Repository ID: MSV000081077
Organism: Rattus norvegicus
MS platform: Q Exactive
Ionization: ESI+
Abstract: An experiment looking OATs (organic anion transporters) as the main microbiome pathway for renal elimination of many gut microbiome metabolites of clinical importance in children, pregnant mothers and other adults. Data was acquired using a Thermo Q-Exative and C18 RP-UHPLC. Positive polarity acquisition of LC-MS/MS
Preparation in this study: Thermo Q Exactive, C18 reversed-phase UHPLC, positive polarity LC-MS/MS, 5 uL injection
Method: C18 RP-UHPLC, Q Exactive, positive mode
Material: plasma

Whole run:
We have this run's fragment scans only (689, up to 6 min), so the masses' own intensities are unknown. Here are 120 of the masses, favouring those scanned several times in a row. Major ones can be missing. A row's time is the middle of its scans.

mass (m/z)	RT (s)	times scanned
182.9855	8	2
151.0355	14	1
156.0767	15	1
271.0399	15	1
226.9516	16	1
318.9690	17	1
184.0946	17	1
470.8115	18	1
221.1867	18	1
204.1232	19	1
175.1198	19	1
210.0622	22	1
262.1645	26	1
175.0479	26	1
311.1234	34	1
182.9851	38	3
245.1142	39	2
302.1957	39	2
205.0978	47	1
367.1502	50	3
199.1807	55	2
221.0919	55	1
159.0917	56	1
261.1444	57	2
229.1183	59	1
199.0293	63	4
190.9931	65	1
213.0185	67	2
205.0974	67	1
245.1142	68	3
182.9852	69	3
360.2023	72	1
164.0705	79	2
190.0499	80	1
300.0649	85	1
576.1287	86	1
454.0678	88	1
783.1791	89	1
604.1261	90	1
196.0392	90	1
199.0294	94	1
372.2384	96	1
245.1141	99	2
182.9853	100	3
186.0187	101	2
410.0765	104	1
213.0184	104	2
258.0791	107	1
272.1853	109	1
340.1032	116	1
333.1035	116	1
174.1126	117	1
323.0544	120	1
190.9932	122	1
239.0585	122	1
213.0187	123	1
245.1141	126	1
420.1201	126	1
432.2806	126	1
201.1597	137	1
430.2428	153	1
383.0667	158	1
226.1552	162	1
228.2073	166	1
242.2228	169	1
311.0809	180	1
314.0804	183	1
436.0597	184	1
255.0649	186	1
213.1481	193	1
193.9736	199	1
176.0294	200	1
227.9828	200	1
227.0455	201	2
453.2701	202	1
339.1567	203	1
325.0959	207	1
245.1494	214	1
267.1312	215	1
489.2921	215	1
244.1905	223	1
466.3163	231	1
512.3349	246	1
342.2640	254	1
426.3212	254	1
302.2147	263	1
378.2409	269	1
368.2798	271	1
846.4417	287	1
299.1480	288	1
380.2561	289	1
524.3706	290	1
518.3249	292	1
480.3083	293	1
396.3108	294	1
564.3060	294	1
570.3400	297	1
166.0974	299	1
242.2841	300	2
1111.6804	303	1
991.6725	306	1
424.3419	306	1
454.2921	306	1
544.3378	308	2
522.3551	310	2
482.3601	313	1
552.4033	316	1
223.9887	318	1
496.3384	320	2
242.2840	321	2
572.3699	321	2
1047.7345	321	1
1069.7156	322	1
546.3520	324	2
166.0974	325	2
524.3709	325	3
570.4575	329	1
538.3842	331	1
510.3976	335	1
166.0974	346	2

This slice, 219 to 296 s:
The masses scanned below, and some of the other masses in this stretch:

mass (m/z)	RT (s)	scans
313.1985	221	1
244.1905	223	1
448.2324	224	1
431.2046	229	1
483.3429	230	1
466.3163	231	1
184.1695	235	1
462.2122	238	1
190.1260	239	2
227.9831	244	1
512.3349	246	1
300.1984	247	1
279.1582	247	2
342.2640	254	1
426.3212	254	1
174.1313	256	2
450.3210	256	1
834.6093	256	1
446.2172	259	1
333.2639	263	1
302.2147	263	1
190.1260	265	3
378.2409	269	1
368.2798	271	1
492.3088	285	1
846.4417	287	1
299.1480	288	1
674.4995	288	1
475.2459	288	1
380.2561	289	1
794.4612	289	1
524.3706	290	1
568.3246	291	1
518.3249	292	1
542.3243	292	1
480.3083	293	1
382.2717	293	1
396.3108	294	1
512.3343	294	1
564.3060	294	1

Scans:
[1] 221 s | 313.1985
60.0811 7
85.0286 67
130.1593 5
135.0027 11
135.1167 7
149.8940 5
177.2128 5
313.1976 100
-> Small ions: 135.1167 C10H15+, 130.1593 C8H20N+, 85.0286 C4H5O2+, 60.0811 C3H10N+.

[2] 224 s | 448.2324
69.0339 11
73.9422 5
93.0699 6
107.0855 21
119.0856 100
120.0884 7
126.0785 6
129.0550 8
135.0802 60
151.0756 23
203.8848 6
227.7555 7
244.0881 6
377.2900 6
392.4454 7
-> Assigned ions: 151.0756 C9H11O2+, 135.0802 C9H11O+, 129.0550 C6H9O3+, 119.0856 C9H11+, 107.0855 C8H11+, 69.0339 C4H5O+. C24H34NO7+; most likely C24H30O7 as [M+NH4]+. No structure assigned. Estimated probability 0.75.

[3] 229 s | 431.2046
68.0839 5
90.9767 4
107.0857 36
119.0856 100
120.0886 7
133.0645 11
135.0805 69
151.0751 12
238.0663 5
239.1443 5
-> Fragment formulas: 151.0751 C9H11O2+, 135.0805 C9H11O+, 119.0856 C9H11+, 107.0857 C8H11+. Ion formula C24H31O7+; adduct and structure open. Estimated probability 0.98.

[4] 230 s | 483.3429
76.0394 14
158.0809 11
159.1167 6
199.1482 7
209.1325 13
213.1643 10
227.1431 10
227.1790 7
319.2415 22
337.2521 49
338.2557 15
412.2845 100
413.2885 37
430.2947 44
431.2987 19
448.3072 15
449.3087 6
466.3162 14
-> Fragment formulas: 430.2947 C26H40NO4+, 412.2845 C26H38NO3+, 337.2521 C24H33O+. Formula C26H43NO6, ion [M+NH4]+. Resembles glycocholic acid (C1CC2(C)C(CC1O)CC(O)C1C2CC(O)C2(C)C(C(C)CCC(=O)NCC(=O)O)CCC12) but not peak for peak; possibly an isomer.

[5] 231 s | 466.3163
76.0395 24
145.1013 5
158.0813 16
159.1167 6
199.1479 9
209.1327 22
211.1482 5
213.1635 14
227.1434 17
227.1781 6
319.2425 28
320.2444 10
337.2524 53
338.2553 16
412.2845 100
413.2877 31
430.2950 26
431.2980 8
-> Comes out with scan 4, and the two masses fit one molecule, C26H43NO6, as [M+NH4]+ there and [M+H]+ here. Peaks explained: 412.2845 C26H38NO3+, 337.2524 C24H33O+, 319.2425 C24H31+. C26H43NO6, seen as [M+H]+. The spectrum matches glycocholic acid, C12(C)CCC(O)CC1CC(O)C1C2CC(O)C2(C)C(C(C)CCC(=O)NCC(=O)O)CCC12 (MSI level 2). Stereochemistry is not determined.

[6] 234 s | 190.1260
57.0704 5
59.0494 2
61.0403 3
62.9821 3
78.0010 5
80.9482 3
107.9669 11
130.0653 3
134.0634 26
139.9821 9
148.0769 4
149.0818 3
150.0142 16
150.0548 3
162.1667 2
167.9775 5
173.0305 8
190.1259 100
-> Precursor loses C4H8 to 134.0634. Ion formula C9H20NOS+; adduct and structure open. A better scan would help confirm this.

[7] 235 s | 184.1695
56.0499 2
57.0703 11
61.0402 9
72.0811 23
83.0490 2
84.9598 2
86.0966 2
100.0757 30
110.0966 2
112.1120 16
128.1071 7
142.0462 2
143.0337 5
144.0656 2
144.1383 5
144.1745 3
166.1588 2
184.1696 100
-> Fragment formulas: 112.1120 C7H14N+, 100.0757 C5H10NO+, 72.0811 C4H10N+, 57.0703 C4H9+. Ion formula C11H22NO+; adduct and structure open. Estimated probability 0.94.

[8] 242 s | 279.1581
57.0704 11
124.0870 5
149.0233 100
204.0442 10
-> Assigned product ions: 149.0233 C8H5O3+, 57.0704 C4H9+. C16H23O4+; most likely C16H22O4 as [M+H]+. No structure assigned. Estimated probability 0.97.

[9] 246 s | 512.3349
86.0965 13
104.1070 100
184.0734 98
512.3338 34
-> Fragment formulas: 184.0734 C5H15NO4P+, 104.1070 C5H14NO+, 86.0965 C5H12N+. A weak lead: LPC 16:0;O, C24H50NO8P, [M+H]+. Estimated probability 0.99.

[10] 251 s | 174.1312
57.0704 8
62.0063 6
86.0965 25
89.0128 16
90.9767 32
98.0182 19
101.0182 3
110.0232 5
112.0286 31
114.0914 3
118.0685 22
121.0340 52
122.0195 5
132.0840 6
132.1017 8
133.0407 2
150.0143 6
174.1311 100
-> Precursor loses C3H6 to 132.0840, C4H8 to 118.0685. Ion formula probably C9H20NS+. This spectrum alone may not be enough to confirm it.

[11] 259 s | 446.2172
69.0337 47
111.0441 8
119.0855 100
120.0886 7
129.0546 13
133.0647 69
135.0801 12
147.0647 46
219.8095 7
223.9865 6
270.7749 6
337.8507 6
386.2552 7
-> Ranked ion formulas (unconfirmed): C24H32NO7+ 0.77. If right, neutral C24H28O7, [M+NH4]+. If C24H32NO7+: fragment formulas: 147.0647 C6H11O4+, 133.0647 C9H9O+, 119.0855 C9H11+, 69.0337 C4H5O+.

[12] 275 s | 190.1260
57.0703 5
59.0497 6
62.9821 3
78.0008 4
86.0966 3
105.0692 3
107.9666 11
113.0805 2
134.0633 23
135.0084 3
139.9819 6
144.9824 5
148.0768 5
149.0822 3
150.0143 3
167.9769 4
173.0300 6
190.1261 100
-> Precursor loses C4H8 to 134.0633. Assigned ions: 134.0633 C5H12NOS+, 86.0966 C5H12N+, 78.0008 CH4NOS+, 59.0497 C3H7O+, 57.0703 C4H9+. Ion formula C9H20NOS+; adduct and structure open.

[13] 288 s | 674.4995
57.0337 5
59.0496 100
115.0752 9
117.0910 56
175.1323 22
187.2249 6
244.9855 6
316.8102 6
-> Ranked ion formulas (unconfirmed): C40H68NO7+ 0.86. If right, neutral C40H67NO7, [M+H]+. If C40H68NO7+: assigned product ions: 175.1323 C9H19O3+, 117.0910 C6H13O2+, 115.0752 C6H11O2+, 59.0496 C3H7O+, 57.0337 C3H5O+.

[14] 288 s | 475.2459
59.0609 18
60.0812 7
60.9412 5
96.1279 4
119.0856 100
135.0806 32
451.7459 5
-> Small ions: 135.0806 C9H11O+, 119.0856 C9H11+, 60.0812 C3H10N+, 59.0609 C2H7N2+.

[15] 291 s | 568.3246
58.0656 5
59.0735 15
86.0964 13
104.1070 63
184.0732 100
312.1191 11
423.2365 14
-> A weak lead: PC 18:1;O2, C26H50NO10P, [M+H]+. Estimated probability 0.66.

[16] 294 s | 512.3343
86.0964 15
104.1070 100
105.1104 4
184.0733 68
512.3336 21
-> Assigned product ions: 184.0733 C5H15NO4P+, 104.1070 C5H14NO+, 86.0964 C5H12N+. A weak lead: LPC 16:0;O, C24H50NO8P, [M+H]+. Estimated probability 0.99.

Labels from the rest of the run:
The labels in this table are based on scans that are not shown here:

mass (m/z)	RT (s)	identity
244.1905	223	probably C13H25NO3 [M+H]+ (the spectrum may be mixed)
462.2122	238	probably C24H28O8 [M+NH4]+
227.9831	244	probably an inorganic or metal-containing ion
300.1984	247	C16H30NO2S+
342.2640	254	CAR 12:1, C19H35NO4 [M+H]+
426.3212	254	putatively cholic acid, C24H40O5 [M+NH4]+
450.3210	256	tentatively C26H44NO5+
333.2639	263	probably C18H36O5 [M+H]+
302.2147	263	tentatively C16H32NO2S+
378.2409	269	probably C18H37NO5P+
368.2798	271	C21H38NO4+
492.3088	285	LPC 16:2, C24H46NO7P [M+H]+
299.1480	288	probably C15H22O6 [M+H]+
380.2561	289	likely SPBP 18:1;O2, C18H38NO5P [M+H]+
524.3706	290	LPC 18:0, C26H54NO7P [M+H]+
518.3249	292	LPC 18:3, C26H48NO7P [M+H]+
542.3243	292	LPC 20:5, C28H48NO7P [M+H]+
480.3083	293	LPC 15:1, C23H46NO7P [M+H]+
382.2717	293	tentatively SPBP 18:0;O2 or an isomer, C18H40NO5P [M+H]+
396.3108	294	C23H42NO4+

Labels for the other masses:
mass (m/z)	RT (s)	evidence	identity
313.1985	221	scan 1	no label
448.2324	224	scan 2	probably C24H30O7 [M+NH4]+
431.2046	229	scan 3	C24H31O7+
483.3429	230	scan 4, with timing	probably [M+NH4]+ of the molecule that gives 466.3163 (putatively glycocholic acid)
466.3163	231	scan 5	putatively glycocholic acid, C26H43NO6 [M+H]+
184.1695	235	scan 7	C11H22NO+
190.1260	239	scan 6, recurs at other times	probably C9H20NOS+ (perhaps background, or a peak's tail)
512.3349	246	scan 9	tentatively LPC 16:0;O, C24H50NO8P [M+H]+
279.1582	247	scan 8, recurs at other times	probably C16H22O4 [M+H]+ (perhaps background, or a peak's tail)
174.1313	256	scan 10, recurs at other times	tentatively C9H20NS+ (perhaps background, or a peak's tail)
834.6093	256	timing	probably [2M+NH4]+ of the molecule that gives 426.3212 (putatively cholic acid)
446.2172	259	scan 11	no label
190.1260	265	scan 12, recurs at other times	probably C9H20NOS+ (perhaps background, or a peak's tail)
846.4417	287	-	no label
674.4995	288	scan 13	no label
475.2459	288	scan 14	no label
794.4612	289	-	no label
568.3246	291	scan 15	tentatively PC 18:1;O2, C26H50NO10P [M+H]+
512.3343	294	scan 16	tentatively LPC 16:0;O, C24H50NO8P [M+H]+
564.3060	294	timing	probably [M+Na]+ of the molecule that gives 542.3243 (LPC 20:5)

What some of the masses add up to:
- At 231 s, 2 masses probably come from one molecule, putatively glycocholic acid (C26H43NO6): 466.3163 [M+H]+ and 483.3429 [M+NH4]+.
- At 254 s, 2 masses probably come from one molecule, putatively cholic acid (C24H40O5): 426.3212 [M+NH4]+ and 834.6093 [2M+NH4]+.
- At 292 s, 2 masses probably come from one molecule, LPC 20:5 (C28H48NO7P): 542.3243 [M+H]+ and 564.3060 [M+Na]+.